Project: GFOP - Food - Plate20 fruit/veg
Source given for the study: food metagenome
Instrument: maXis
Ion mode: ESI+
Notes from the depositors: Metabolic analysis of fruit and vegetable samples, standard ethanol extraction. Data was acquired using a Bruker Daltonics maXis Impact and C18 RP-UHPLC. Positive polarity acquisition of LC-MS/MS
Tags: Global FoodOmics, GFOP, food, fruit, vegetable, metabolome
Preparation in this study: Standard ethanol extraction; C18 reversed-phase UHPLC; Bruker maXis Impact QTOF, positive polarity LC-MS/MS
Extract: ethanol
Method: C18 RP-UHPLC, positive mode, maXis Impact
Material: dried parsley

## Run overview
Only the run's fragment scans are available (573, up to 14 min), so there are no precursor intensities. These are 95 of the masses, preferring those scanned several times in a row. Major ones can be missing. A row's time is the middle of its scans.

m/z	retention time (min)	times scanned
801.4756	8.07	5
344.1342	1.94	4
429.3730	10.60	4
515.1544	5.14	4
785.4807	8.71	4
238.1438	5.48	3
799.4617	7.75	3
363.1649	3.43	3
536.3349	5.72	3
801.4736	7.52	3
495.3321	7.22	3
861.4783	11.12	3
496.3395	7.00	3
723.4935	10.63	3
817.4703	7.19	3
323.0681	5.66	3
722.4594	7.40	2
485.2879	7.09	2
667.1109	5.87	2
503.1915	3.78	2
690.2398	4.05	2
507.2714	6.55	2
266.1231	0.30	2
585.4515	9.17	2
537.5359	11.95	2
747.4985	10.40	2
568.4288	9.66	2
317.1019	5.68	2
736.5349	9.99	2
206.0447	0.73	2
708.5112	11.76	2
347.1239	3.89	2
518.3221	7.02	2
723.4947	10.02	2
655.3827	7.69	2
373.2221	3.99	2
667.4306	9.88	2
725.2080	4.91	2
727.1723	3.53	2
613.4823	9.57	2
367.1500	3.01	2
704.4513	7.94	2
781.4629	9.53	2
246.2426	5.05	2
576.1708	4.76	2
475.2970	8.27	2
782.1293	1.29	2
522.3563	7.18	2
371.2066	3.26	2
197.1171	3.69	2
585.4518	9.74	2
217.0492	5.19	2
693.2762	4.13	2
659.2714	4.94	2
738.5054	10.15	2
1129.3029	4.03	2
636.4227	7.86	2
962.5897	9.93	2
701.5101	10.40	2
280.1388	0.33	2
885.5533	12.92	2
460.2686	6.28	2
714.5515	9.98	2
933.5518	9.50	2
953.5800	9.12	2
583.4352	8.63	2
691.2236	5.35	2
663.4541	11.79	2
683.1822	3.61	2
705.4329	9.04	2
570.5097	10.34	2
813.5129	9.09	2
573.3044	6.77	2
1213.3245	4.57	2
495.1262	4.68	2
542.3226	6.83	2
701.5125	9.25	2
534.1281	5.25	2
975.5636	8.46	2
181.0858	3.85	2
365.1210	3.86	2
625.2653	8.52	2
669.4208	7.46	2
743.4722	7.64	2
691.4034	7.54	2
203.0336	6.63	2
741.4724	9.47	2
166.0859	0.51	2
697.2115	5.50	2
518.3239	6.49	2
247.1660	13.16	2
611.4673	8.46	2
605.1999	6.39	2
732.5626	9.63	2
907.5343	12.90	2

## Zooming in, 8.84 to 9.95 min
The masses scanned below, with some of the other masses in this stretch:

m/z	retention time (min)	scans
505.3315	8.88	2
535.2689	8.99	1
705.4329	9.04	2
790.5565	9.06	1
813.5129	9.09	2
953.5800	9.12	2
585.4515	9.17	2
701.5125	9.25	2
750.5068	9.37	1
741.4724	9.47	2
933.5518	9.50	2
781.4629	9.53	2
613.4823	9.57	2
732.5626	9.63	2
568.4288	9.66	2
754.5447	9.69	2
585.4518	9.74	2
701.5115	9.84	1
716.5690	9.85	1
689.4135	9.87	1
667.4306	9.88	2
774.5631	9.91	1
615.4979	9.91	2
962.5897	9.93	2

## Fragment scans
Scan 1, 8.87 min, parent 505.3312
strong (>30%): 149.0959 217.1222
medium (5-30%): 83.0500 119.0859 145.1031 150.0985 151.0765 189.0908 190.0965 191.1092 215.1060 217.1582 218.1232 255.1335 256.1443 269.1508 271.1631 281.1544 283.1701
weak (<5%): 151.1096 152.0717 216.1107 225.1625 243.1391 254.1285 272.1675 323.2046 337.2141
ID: By mass alone: 149.0959 C10H13O+, 119.0859 C9H11+.

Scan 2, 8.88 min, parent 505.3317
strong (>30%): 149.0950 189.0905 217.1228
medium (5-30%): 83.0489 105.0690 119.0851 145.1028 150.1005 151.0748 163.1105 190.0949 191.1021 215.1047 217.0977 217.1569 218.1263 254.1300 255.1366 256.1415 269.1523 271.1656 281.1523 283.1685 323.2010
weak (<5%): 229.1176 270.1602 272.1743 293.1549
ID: By mass alone: 119.0851 C9H11+, 105.0690 C8H9+.

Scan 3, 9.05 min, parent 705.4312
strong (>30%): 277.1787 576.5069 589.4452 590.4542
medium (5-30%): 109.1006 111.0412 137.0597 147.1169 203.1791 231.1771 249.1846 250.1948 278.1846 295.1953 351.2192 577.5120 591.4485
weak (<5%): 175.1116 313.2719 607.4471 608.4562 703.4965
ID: By mass alone: 147.1169 C11H15+, 109.1006 C8H13+.

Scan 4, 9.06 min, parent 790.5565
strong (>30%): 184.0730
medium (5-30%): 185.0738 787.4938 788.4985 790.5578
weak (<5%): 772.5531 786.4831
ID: C42H81NO10P+; most likely C42H80NO10P as [M+H]+. No structure assigned. Estimated probability 0.92. Class: Glycerophospholipids.
Fragment ions: 790.5578 = C42H81NO10P+ precursor; 184.0730 = C5H15NO4P+

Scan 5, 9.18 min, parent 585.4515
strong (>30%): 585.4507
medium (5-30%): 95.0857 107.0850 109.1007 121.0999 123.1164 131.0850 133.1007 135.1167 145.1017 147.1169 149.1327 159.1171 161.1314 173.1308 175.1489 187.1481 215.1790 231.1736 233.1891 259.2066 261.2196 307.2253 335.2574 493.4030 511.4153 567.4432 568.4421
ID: Ion formula C37H61O5+; adduct and structure open. Estimated probability 1.00. Class: Glycerolipids.
Fragment ions: 585.4507 = C37H61O5+ precursor; 511.4153 = C34H55O3+ (loss of C3H6O2); 493.4030 = C34H53O2+ (loss of C3H8O3); 335.2574 = C21H35O3+; 307.2253 = C19H31O3+; 261.2196 = C18H29O+; 259.2066 = C18H27O+; 233.1891 = C16H25O+; 231.1736 = C16H23O+; 215.1790 = C16H23+; 187.1481 = C14H19+; 161.1314 = C12H17+; 159.1171 = C12H15+; 149.1327 = C11H17+; 147.1169 = C11H15+; 145.1017 = C11H13+; 135.1167 = C10H15+; 133.1007 = C10H13+; 131.0850 = C10H11+; 123.1164 = C9H15+; 109.1007 = C8H13+; 107.0850 = C8H11+; 95.0857 = C7H11+

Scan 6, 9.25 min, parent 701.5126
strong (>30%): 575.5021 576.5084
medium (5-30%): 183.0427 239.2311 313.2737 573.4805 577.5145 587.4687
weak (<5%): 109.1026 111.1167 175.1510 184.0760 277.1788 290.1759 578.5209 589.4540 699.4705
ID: Tentatively CCCCCC=CCC=CCCCCCCCC(=O)OCC(COP(=O)(O)OCC)OC(=O)CCCCCCCCCCCCCCC or a related isomer (C39H73O8P, [M+H]+). Estimated probability 0.52. Class: Glycerophospholipids.
Fragment ions: 587.4687 = C37H63O5+; 575.5021 = C37H67O4+; 313.2737 = C19H37O3+; 183.0427 = C12H7O2+; 111.1167 = C8H15+

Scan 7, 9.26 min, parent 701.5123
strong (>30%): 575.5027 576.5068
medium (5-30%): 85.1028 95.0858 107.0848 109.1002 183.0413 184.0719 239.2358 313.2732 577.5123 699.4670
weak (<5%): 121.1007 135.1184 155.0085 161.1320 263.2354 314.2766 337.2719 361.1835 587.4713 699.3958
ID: Tentatively 1-palmitoyl-2-linoleoyl-glycero-3-phosphoethanol, CCCCCC=CCC=CCCCCCCCC(=O)OC(COC(=O)CCCCCCCCCCCCCCC)COP(=O)(O)OCC or a related isomer (C39H73O8P, [M+H]+). Estimated probability 0.54. Class: Glycerophospholipids.
Fragment ions: 575.5027 = C37H67O4+; 337.2719 = C21H37O3+; 313.2732 = C19H37O3+; 263.2354 = C18H31O+; 239.2358 = C16H31O+; 183.0413 = C5H12O5P+; 161.1320 = C12H17+; 121.1007 = C9H13+; 109.1002 = C8H13+; 107.0848 = C8H11+; 95.0858 = C7H11+

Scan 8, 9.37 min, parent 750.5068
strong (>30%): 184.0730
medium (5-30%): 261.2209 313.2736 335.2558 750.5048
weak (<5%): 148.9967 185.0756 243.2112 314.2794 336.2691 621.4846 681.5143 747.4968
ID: phosphatidylcholine; PC 34:6; C42H72NO8P; [M+H]+.
Fragment ions: 335.2558 = C21H35O3+; 313.2736 = C19H37O3+; 261.2209 = C18H29O+; 184.0730 = C5H15NO4P+

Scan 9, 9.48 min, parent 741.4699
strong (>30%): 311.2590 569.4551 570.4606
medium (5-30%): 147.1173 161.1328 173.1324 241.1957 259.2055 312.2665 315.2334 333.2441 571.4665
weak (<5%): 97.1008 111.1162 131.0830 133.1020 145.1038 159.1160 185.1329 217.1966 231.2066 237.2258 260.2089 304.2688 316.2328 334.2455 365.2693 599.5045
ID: C40H70O10P+; most likely C40H69O10P as [M+H]+. No structure assigned. Estimated probability 0.92. Class: Glycerophospholipids.
Fragment ions: 311.2590 = C19H35O3+; 259.2055 = C18H27O+; 241.1957 = C18H25+; 173.1324 = C13H17+; 161.1328 = C12H17+; 159.1160 = C12H15+; 147.1173 = C11H15+

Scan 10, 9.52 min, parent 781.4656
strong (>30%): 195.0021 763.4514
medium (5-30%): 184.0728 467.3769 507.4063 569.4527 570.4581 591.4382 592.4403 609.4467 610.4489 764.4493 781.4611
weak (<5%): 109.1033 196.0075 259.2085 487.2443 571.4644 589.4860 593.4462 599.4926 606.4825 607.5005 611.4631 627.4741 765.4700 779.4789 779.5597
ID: Ion formula probably C40H71NaO11P+.
Fragment ions: 781.4611 = C40H71NaO11P+ precursor; 763.4514 = C40H69NaO10P+ (loss of H2O); 195.0021 = C3H9NaO6P+

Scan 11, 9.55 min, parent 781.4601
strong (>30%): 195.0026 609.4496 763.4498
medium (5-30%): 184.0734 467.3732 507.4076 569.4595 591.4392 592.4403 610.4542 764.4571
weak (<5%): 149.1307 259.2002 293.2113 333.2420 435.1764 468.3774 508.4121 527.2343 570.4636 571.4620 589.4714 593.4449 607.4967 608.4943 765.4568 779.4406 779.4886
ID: Ion formula probably C40H71NaO11P+.
Fragment ions: 764.4571 = C40H70NaO10P+•; 763.4498 = C40H69NaO10P+ (loss of H2O); 467.3732 = C28H51O5+; 195.0026 = C3H9NaO6P+

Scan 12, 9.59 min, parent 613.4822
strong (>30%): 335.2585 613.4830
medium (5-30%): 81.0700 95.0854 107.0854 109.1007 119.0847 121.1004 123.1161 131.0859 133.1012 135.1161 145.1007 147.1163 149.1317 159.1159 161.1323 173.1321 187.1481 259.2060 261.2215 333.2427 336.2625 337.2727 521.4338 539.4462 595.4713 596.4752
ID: Ion formula C39H65O5+; adduct and structure open. Estimated probability 1.00. Class: Glycerolipids.
Fragment ions: 613.4830 = C39H65O5+ precursor; 595.4713 = C39H63O4+ (loss of H2O); 539.4462 = C36H59O3+ (loss of C3H6O2); 521.4338 = C36H57O2+ (loss of C3H8O3); 337.2727 = C21H37O3+; 335.2585 = C21H35O3+; 333.2427 = C21H33O3+; 261.2215 = C18H29O+; 259.2060 = C18H27O+; 187.1481 = C14H19+; 173.1321 = C13H17+; 161.1323 = C12H17+; 159.1159 = C12H15+; 149.1317 = C11H17+; 147.1163 = C11H15+; 145.1007 = C11H13+; 135.1161 = C10H15+; 133.1012 = C10H13+; 131.0859 = C10H11+; 123.1161 = C9H15+; 121.1004 = C9H13+; 119.0847 = C9H11+; 109.1007 = C8H13+; 107.0854 = C8H11+; 95.0854 = C7H11+; 81.0700 = C6H9+

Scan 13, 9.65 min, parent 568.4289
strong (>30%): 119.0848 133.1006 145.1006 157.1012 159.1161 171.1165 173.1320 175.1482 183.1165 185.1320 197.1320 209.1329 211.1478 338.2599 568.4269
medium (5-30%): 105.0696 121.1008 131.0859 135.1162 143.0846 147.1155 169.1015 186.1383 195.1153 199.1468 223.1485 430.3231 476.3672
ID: By mass alone: 173.1320 C13H17+, 171.1165 C13H15+, 169.1015 C13H13+, 159.1161 C12H15+, 157.1012 C12H13+, 145.1006 C11H13+, 143.0846 C11H11+, 135.1162 C10H15+, 133.1006 C10H13+, 131.0859 C10H11+, 121.1008 C9H13+, 119.0848 C9H11+, 105.0696 C8H9+.

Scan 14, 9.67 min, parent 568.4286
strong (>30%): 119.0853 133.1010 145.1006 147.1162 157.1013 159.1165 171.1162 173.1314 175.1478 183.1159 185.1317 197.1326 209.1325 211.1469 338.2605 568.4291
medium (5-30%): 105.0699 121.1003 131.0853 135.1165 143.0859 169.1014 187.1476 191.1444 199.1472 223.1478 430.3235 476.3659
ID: By mass alone: 173.1314 C13H17+, 171.1162 C13H15+, 169.1014 C13H13+, 159.1165 C12H15+, 157.1013 C12H13+, 147.1162 C11H15+, 145.1006 C11H13+, 143.0859 C11H11+, 135.1165 C10H15+, 133.1010 C10H13+, 131.0853 C10H11+, 121.1003 C9H13+, 119.0853 C9H11+, 105.0699 C8H9+.

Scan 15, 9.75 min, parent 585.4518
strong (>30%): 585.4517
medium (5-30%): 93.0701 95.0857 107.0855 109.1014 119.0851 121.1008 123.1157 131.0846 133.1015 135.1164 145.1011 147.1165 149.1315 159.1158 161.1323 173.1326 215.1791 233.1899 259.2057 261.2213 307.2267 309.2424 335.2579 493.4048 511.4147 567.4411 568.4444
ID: Ion formula C37H61O5+; adduct and structure open. Estimated probability 1.00. Class: Glycerolipids.
Fragment ions: 585.4517 = C37H61O5+ precursor; 567.4411 = C37H59O4+ (loss of H2O); 511.4147 = C34H55O3+ (loss of C3H6O2); 493.4048 = C34H53O2+ (loss of C3H8O3); 335.2579 = C21H35O3+; 309.2424 = C19H33O3+; 307.2267 = C19H31O3+; 261.2213 = C18H29O+; 259.2057 = C18H27O+; 233.1899 = C16H25O+; 215.1791 = C16H23+; 173.1326 = C13H17+; 161.1323 = C12H17+; 159.1158 = C12H15+; 149.1315 = C11H17+; 147.1165 = C11H15+; 145.1011 = C11H13+; 135.1164 = C10H15+; 133.1015 = C10H13+; 131.0846 = C10H11+; 123.1157 = C9H15+; 121.1008 = C9H13+; 119.0851 = C9H11+; 109.1014 = C8H13+; 107.0855 = C8H11+; 95.0857 = C7H11+; 93.0701 = C7H9+

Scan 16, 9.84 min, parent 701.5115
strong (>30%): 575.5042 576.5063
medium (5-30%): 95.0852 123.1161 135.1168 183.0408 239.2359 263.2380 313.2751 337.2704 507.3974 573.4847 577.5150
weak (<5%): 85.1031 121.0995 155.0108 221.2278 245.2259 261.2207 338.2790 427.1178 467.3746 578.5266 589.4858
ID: Tentatively 1-palmitoyl-2-linoleoyl-glycero-3-phosphoethanol, CCCCCC=CCC=CCCCCCCCC(=O)OC(COC(=O)CCCCCCCCCCCCCCC)COP(=O)(O)OCC or a related isomer (C39H73O8P, [M+H]+). Estimated probability 0.55. Class: Glycerophospholipids.
Fragment ions: 577.5150 = C37H69O4+; 575.5042 = C37H67O4+; 573.4847 = C37H65O4+; 507.3974 = C31H56O3P+; 239.2359 = C16H31O+; 183.0408 = C5H12O5P+; 135.1168 = C10H15+; 123.1161 = C9H15+; 95.0852 = C7H11+

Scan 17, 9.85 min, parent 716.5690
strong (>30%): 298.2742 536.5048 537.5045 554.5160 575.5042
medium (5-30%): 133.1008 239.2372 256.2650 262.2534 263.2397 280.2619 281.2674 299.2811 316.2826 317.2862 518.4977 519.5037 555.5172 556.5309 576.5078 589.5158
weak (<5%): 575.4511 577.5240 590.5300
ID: C40H78NO9+; most likely C40H77NO9 as [M+H]+. No structure assigned. Estimated probability 0.98. Class: Fatty Acyls.
Fragment ions: 589.5158 = C38H69O4+; 575.5042 = C37H67O4+; 575.4511 = C32H63O8+; 556.5309 = C34H70NO4+; 554.5160 = C34H68NO4+; 537.5045 = C38H65O+; 536.5048 = C34H66NO3+; 316.2826 = C18H38NO3+; 298.2742 = C18H36NO2+; 280.2619 = C18H34NO+; 262.2534 = C18H32N+; 239.2372 = C16H31O+; 133.1008 = C10H13+

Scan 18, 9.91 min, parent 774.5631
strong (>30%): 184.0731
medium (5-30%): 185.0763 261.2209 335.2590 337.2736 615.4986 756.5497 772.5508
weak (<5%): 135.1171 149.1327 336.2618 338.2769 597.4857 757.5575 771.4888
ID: A weak lead: PC 34:2;O, C42H80NO9P, [M+H]+. Estimated probability 0.62.
Fragment ions: 756.5497 = C42H79NO8P+ (loss of H2O); 615.4986 = C39H67O5+; 337.2736 = C21H37O3+; 335.2590 = C21H35O3+; 261.2209 = C18H29O+; 184.0731 = C5H15NO4P+

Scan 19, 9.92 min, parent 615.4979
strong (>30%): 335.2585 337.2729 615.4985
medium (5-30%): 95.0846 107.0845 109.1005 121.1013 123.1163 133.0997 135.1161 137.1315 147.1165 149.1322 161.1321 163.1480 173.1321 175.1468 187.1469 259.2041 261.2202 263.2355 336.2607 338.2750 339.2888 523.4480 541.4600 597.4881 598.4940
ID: Ion formula C39H67O5+; adduct and structure open. Estimated probability 1.00. Class: Glycerolipids.
Fragment ions: 615.4985 = C39H67O5+ precursor; 597.4881 = C39H65O4+ (loss of H2O); 541.4600 = C36H61O3+ (loss of C3H6O2); 523.4480 = C36H59O2+ (loss of C3H8O3); 339.2888 = C21H39O3+; 337.2729 = C21H37O3+; 335.2585 = C21H35O3+; 263.2355 = C18H31O+; 261.2202 = C18H29O+; 259.2041 = C18H27O+; 187.1469 = C14H19+; 175.1468 = C13H19+; 173.1321 = C13H17+; 163.1480 = C12H19+; 161.1321 = C12H17+; 149.1322 = C11H17+; 147.1165 = C11H15+; 137.1315 = C10H17+; 135.1161 = C10H15+; 123.1163 = C9H15+; 121.1013 = C9H13+; 109.1005 = C8H13+; 107.0845 = C8H11+; 95.0846 = C7H11+

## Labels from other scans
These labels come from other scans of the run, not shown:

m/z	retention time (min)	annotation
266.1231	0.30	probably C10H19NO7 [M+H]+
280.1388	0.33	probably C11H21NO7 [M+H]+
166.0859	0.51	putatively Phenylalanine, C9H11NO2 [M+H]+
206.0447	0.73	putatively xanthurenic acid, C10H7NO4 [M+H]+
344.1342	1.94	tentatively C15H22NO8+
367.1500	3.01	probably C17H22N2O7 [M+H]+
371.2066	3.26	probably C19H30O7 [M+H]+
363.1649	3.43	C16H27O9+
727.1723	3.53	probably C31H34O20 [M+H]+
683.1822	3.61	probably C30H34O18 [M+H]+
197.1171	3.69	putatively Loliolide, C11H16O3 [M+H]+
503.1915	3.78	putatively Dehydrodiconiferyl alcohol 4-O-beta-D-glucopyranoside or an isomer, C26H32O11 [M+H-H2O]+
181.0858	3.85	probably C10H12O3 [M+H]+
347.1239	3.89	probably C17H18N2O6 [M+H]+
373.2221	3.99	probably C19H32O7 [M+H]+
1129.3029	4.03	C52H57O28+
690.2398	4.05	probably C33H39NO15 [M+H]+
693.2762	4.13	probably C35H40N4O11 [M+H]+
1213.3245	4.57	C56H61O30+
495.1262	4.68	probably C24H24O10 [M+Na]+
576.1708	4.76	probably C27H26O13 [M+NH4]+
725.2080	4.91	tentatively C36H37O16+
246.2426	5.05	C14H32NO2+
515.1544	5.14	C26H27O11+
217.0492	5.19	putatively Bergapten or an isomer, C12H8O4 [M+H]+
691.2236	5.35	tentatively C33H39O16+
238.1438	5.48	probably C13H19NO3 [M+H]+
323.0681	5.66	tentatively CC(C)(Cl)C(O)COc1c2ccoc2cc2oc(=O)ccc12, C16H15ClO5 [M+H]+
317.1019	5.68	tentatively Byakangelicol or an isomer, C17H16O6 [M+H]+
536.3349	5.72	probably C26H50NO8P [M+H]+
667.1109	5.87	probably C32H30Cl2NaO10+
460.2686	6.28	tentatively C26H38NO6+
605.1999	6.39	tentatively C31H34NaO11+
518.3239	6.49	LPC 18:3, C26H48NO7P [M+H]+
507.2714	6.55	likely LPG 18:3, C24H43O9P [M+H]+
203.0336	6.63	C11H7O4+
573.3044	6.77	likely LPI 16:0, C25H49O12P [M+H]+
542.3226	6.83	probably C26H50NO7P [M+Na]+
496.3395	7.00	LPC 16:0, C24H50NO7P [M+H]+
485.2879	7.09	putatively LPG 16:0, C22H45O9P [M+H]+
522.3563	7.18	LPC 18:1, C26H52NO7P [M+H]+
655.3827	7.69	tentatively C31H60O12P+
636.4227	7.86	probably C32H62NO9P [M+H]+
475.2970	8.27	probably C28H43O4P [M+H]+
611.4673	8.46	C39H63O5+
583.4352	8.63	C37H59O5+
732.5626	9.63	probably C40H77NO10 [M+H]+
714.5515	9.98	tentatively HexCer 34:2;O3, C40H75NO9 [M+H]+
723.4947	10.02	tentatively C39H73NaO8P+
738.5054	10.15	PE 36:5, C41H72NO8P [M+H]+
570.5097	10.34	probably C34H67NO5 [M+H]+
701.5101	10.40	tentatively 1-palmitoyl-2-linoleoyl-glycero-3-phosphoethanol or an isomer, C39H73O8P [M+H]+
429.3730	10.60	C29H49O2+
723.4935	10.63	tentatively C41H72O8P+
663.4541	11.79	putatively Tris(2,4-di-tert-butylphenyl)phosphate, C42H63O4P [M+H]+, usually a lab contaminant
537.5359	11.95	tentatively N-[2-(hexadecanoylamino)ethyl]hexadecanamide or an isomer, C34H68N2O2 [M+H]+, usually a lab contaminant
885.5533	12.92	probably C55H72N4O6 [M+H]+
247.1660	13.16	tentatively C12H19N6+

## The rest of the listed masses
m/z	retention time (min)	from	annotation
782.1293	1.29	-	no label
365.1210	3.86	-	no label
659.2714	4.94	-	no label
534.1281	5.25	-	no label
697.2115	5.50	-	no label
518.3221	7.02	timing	probably [M+Na]+ of the molecule that gives 496.3395 (LPC 16:0)
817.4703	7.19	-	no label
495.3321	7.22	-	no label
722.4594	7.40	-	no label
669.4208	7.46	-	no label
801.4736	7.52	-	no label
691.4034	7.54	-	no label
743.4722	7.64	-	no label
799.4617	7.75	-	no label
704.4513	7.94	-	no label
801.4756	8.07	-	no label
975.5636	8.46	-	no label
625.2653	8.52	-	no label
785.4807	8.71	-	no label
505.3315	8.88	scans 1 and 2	no label
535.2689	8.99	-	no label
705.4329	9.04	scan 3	no label
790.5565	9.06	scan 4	probably C42H80NO10P [M+H]+
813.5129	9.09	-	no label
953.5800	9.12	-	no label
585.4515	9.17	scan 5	C37H61O5+
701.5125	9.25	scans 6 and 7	tentatively CCCCCC=CCC=CCCCCCCCC(=O)OCC(COP(=O)(O)OCC)OC(=O)CCCCCCCCCCCCCCC or an isomer, C39H73O8P [M+H]+
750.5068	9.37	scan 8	PC 34:6, C42H72NO8P [M+H]+
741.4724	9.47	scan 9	probably C40H69O10P [M+H]+
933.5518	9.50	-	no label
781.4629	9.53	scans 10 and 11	tentatively C40H71NaO11P+
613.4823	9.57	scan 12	C39H65O5+
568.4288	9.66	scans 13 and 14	no label
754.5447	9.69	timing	probably [M+Na]+ of the molecule that gives 732.5626 (C40H77NO10)
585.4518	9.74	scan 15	C37H61O5+
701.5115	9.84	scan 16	tentatively 1-palmitoyl-2-linoleoyl-glycero-3-phosphoethanol or an isomer, C39H73O8P [M+H]+
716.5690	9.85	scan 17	probably C40H77NO9 [M+H]+
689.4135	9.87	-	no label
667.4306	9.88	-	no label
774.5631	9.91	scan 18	tentatively PC 34:2;O, C42H80NO9P [M+H]+
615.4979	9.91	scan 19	C39H67O5+
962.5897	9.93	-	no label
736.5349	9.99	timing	probably [M+Na]+ of the molecule that gives 714.5515 (tentatively HexCer 34:2;O3)
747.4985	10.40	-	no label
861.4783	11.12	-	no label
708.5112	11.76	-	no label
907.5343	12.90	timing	probably [M+Na]+ of the molecule that gives 885.5533 (C55H72N4O6)

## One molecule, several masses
- At 7.00 min, 2 masses probably come from one molecule, LPC 16:0 (C24H50NO7P): 496.3395 [M+H]+ and 518.3221 [M+Na]+.
- At 9.63 min, 2 masses probably come from one molecule, C40H77NO10: 732.5626 [M+H]+ and 754.5447 [M+Na]+.
- At 9.98 min, 2 masses probably come from one molecule, tentatively HexCer 34:2;O3 (C40H75NO9): 714.5515 [M+H]+ and 736.5349 [M+Na]+.
- At 12.92 min, 2 masses probably come from one molecule, C55H72N4O6: 885.5533 [M+H]+ and 907.5343 [M+Na]+.